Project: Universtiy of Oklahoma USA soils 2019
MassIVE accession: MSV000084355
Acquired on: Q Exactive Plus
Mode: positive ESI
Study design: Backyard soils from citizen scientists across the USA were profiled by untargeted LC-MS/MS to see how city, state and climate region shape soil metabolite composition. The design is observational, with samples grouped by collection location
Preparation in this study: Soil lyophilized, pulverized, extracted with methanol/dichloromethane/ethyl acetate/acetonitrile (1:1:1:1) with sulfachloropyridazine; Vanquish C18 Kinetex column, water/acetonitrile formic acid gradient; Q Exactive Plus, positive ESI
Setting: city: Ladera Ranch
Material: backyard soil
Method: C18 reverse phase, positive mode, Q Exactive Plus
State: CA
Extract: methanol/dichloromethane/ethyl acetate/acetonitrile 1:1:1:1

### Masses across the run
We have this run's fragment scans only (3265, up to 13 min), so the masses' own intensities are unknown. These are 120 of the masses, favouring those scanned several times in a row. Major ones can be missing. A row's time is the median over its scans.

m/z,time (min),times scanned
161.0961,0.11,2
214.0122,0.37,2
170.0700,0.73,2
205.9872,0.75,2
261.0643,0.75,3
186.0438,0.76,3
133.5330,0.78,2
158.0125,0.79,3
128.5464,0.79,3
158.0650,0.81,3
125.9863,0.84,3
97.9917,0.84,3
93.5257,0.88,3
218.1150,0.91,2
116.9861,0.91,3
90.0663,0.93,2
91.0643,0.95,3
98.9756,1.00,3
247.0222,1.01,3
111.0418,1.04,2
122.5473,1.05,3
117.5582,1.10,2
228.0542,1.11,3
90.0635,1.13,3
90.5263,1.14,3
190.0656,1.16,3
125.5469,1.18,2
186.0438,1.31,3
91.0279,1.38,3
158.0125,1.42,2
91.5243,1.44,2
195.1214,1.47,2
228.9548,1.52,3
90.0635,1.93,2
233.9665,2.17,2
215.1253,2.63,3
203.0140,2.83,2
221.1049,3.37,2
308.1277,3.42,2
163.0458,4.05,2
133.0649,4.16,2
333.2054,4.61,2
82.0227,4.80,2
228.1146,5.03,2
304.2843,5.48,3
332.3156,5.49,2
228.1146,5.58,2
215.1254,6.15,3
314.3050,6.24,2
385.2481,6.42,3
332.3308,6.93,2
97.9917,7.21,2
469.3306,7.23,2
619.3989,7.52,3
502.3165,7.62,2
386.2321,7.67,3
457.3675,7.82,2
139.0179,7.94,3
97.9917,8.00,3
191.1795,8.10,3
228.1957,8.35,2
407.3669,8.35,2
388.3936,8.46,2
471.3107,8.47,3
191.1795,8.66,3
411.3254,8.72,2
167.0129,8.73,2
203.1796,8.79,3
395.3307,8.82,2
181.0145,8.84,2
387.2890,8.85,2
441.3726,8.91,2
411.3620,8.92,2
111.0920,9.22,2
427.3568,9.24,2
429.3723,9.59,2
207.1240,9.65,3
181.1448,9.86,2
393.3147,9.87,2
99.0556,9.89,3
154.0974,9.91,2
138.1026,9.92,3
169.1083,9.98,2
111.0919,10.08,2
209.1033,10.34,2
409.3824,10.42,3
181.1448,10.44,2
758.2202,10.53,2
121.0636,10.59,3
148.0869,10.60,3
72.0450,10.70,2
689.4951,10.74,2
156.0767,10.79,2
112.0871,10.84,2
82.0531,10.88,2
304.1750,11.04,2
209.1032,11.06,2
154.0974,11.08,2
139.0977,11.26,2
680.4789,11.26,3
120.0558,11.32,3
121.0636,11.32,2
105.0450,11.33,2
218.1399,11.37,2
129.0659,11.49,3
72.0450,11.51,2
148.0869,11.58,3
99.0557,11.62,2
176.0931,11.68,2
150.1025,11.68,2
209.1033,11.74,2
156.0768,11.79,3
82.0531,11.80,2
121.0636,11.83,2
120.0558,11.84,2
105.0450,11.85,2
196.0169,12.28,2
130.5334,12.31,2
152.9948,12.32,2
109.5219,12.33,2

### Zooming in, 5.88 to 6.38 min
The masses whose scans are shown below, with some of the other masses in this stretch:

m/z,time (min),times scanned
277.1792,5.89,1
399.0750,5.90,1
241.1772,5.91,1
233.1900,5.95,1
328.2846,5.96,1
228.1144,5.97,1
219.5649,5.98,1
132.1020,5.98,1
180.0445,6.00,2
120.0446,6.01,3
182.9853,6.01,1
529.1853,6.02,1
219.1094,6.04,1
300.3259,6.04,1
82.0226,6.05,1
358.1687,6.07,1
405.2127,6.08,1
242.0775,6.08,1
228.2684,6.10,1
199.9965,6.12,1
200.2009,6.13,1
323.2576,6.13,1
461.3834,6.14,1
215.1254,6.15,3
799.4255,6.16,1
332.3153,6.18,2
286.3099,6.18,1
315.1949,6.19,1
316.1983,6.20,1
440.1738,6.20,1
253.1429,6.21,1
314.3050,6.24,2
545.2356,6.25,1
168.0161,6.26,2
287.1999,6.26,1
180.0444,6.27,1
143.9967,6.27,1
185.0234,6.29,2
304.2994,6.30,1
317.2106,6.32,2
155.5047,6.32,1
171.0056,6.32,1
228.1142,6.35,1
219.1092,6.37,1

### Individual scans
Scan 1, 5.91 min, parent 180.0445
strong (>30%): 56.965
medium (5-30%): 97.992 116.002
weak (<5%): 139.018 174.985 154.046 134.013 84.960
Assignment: Likely calcium adduct ion: CaC6H10N3O+.

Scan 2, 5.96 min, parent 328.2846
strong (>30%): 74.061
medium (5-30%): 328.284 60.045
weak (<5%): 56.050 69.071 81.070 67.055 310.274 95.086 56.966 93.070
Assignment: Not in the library, but it fragments like 3-hydroxyhexadecanoyl serine (CCCCCCCCCCCCCC(O)CC(=O)NC(CO)C(=O)O) offset by -31.9898 = -O2. That gives C19H37NO3 ([M+H]+). Likely change: two oxygens fewer. The scaffold is a hypothesis.
Peaks:
- 56.050: C3H6N+
- 60.045: C2H6NO+
- 67.055: C5H7+
- 69.071: C5H9+
- 74.061: C3H8NO+
- 81.070: C6H9+
- 93.070: C7H9+
- 95.086: C7H11+
- 310.274: C19H36NO2+ (H2O lost)
- 328.284: precursor

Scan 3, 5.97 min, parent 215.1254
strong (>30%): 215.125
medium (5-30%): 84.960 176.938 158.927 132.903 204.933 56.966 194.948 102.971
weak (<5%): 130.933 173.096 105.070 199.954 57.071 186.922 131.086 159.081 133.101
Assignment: Likely inorganic or metal-containing ion.

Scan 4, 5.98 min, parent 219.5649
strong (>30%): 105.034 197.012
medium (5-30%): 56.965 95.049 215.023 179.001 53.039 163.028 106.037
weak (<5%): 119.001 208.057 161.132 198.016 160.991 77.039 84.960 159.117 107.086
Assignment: No confident match or formula.

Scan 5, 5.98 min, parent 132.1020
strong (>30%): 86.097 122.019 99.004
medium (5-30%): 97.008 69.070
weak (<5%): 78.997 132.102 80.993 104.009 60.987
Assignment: C6H14NO2+; most likely C6H13NO2 as [M+H]+. No structure assigned. Some main peaks are unassigned, so the spectrum may be mixed.

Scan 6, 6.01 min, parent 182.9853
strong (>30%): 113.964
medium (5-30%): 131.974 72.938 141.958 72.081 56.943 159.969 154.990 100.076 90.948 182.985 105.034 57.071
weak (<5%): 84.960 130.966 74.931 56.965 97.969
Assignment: Likely inorganic or metal-containing ion.

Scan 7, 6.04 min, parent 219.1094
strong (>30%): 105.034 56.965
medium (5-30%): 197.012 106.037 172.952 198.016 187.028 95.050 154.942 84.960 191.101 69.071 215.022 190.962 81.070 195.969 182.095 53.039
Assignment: By mass alone: 95.050 C6H7O+, 81.070 C6H9+, 69.071 C5H9+, 53.039 C4H5+.

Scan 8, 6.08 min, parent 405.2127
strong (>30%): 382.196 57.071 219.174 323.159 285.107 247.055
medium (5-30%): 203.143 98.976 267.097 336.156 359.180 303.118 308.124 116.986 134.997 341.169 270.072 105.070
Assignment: By mass alone: 105.070 C8H9+, 57.071 C4H9+.

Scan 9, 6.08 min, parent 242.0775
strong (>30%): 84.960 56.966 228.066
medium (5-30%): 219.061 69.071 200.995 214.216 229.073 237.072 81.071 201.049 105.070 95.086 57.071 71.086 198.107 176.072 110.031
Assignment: By mass alone: 105.070 C8H9+, 95.086 C7H11+, 81.071 C6H9+, 71.086 C5H11+, 57.071 C4H9+.

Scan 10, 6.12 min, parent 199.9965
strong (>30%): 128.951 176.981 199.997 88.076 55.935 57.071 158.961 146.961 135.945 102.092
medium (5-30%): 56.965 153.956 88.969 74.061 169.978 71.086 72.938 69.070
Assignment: Likely inorganic or metal-containing ion.

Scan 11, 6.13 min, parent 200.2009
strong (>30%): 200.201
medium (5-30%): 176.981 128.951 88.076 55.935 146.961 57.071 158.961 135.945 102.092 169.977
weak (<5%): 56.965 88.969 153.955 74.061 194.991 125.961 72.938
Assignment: Composition C12H26NO+; not identified further.

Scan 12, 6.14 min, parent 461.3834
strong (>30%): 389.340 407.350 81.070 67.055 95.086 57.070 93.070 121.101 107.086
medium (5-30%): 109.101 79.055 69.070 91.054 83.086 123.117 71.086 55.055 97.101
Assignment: C26H53O6+; most likely C26H52O6 as [M+H]+. No structure assigned.
Chance of each structure for C26H52O6 [M+H]+:
- CCCCCCCCCC(O)C(O)CCC(O)C(O)CCCCCCCCCCC(=O)O (in silico) 9%
- 2,16,17,21-tetrahydroxyhexacosanoic acid, CCCCCC(O)CCCC(O)C(O)CCCCCCCCCCCCCC(O)C(=O)O 5%
- something else 86%
Peaks:
- 55.055: C4H7+
- 57.070: C4H9+
- 67.055: C5H7+
- 69.070: C5H9+
- 71.086: C5H11+
- 79.055: C6H7+
- 81.070: C6H9+
- 83.086: C6H11+
- 91.054: C7H7+
- 93.070: C7H9+
- 95.086: C7H11+
- 97.101: C7H13+
- 107.086: C8H11+
- 109.101: C8H13+
- 121.101: C9H13+
- 123.117: C9H15+
- 389.340: C26H45O2+

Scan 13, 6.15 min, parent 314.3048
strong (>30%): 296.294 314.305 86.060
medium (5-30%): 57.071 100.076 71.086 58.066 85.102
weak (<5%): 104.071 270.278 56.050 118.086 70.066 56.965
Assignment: C19H40NO2+; most likely C19H39NO2 as [M+H]+. No structure assigned.
Peaks:
- 57.071: C4H9+
- 58.066: C3H8N+
- 71.086: C5H11+
- 85.102: C6H13+
- 86.060: C4H8NO+
- 100.076: C5H10NO+
- 104.071: C4H10NO2+
- 296.294: C19H38NO+ (H2O lost)
- 314.305: precursor

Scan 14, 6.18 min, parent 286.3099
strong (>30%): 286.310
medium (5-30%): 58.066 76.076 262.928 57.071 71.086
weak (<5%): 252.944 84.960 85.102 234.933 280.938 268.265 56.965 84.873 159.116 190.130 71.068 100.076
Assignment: C18H40NO+; most likely C18H39NO as [M+H]+. No structure assigned.
Chance of each structure for C18H39NO [M+H]+:
- 1-(pentadecylamino)propan-2-ol, CCCCCCCCCCCCCCCNCC(C)O 7%
- 2-[methyl(pentadecyl)amino]ethanol, CCCCCCCCCCCCCCCN(C)CCO 4%
- something else 89%
Peaks:
- 57.071: C4H9+
- 58.066: C3H8N+
- 71.086: C5H11+
- 76.076: C3H10NO+
- 85.102: C6H13+
- 286.310: precursor

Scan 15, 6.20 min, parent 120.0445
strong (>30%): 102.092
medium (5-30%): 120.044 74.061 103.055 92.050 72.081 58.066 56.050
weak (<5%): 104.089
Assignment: Ion formula probably C7H6NO+. This spectrum alone may not be enough to confirm it.

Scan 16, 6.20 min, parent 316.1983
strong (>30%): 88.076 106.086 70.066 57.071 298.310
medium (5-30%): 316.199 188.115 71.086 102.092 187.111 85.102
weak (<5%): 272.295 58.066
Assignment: By mass alone: 106.086 C4H12NO2+, 102.092 C5H12NO+, 88.076 C4H10NO+, 85.102 C6H13+, 71.086 C5H11+, 70.066 C4H8N+, 57.071 C4H9+.

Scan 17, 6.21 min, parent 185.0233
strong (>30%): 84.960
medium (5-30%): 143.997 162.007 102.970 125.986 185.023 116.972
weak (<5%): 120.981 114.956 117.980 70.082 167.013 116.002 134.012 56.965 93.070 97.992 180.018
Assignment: Likely calcium adduct ion: CaC5H9N2O3+.

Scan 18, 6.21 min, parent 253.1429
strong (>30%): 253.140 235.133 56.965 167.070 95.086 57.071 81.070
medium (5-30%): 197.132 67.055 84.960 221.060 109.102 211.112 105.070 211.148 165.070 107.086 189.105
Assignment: Precursor loses H2O to 235.133, C6H10O4 to 107.086. By mass alone: 109.102 C8H13+, 107.086 C8H11+, 105.070 C8H9+, 95.086 C7H11+, 81.070 C6H9+, 67.055 C5H7+, 57.071 C4H9+.

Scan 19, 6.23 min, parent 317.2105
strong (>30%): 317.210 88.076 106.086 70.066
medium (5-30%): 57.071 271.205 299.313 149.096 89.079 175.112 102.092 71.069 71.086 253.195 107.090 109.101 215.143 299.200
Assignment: Precursor loses H2O to 299.200, CH2O2 to 271.205, CH2O2 + H2O to 253.195. By mass alone: 109.101 C8H13+, 106.086 C4H12NO2+, 102.092 C5H12NO+, 88.076 C4H10NO+, 71.086 C5H11+, 70.066 C4H8N+, 57.071 C4H9+.

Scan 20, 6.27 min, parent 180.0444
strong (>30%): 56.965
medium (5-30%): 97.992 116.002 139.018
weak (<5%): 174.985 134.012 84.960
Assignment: Likely calcium adduct ion: CaC6H10N3O+.

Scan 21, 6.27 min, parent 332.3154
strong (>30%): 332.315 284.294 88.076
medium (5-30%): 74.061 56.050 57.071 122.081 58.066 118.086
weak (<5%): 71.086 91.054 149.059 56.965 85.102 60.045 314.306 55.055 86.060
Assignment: Composition C19H42NO3+; not identified further. Likely class: Organonitrogen compounds.
Peaks:
- 56.050: C3H6N+
- 57.071: C4H9+
- 58.066: C3H8N+
- 71.086: C5H11+
- 74.061: C3H8NO+
- 88.076: C4H10NO+
- 91.054: C7H7+
- 118.086: C5H12NO2+
- 122.081: C4H12NO3+
- 284.294: C18H38NO+ (CH4O2 lost)
- 332.315: precursor

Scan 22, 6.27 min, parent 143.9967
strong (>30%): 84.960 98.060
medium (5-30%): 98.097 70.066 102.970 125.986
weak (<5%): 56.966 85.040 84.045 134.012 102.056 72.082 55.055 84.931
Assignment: Likely inorganic or metal-containing ion. A better scan would help confirm this.

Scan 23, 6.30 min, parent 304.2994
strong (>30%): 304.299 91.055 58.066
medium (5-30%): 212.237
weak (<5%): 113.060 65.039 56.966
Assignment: Tentatively Benzododecinium, CCCCCCCCCCCC[N+](C)(C)Cc1ccccc1 or a related isomer (C21H38N, [M]+).
Peaks:
- 58.066: C3H8N+
- 91.055: C7H7+
- 212.237: C14H30N+ (C7H8 lost)
- 304.299: precursor

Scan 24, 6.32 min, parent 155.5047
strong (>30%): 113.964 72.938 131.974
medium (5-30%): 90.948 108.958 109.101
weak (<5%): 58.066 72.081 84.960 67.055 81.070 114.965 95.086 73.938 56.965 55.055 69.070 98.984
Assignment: Likely inorganic or metal-containing ion.

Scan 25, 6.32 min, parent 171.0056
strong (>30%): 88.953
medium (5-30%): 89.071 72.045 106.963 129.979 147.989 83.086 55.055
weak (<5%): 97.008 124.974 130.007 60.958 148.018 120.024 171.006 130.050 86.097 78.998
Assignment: Not annotated.

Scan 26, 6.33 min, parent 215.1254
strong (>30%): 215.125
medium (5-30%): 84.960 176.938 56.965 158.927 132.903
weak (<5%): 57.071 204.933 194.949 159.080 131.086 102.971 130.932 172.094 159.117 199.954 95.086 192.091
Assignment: Likely inorganic or metal-containing ion. A better scan would help confirm this.

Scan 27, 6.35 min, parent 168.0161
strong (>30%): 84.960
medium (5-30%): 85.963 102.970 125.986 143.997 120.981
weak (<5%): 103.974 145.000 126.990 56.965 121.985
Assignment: Likely inorganic or metal-containing ion.

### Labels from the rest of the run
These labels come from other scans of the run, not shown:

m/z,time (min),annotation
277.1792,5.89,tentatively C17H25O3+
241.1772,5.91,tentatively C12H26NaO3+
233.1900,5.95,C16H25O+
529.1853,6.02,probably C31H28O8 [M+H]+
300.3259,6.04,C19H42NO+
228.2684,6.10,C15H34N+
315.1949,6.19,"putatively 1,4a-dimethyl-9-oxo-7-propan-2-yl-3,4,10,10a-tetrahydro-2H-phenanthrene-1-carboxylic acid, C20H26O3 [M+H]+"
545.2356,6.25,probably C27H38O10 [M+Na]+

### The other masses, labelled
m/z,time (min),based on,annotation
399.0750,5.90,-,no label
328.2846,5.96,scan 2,probably C19H37NO3 [M+H]+
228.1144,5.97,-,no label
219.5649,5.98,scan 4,no label
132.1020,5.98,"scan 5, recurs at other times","probably C6H13NO2 [M+H]+ (the spectrum may be mixed) (perhaps background, or a peak's tail)"
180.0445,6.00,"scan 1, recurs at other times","probably a calcium adduct ion (perhaps background, or a peak's tail)"
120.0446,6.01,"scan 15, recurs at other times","tentatively C7H6NO+ (perhaps background, or a peak's tail)"
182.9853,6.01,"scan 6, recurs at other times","probably an inorganic or metal-containing ion (perhaps background, or a peak's tail)"
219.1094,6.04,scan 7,no label
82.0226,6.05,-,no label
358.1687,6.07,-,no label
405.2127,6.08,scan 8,no label
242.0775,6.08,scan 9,no label
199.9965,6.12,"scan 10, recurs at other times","probably an inorganic or metal-containing ion (perhaps background, or a peak's tail)"
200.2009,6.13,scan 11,probably C12H26NO+
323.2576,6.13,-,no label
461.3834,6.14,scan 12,probably C26H52O6 [M+H]+
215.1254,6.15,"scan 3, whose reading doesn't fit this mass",no label
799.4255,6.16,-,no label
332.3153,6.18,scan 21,C19H42NO3+
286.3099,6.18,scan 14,probably C18H39NO [M+H]+
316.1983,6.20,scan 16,no label
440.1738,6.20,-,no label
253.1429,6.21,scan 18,no label
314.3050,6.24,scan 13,probably C19H39NO2 [M+H]+
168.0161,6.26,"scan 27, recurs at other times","probably an inorganic or metal-containing ion (perhaps background, or a peak's tail)"
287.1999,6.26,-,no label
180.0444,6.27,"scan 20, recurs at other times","probably a calcium adduct ion (perhaps background, or a peak's tail)"
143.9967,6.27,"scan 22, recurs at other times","probably an inorganic or metal-containing ion (perhaps background, or a peak's tail)"
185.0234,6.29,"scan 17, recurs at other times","probably a calcium adduct ion (perhaps background, or a peak's tail)"
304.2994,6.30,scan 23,"tentatively Benzododecinium or an isomer, C21H38N [M]+, usually a lab contaminant"
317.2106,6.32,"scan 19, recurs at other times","no label (perhaps background, or a peak's tail)"
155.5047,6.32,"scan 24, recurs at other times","probably an inorganic or metal-containing ion (perhaps background, or a peak's tail)"
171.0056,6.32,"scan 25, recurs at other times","no label (perhaps background, or a peak's tail)"
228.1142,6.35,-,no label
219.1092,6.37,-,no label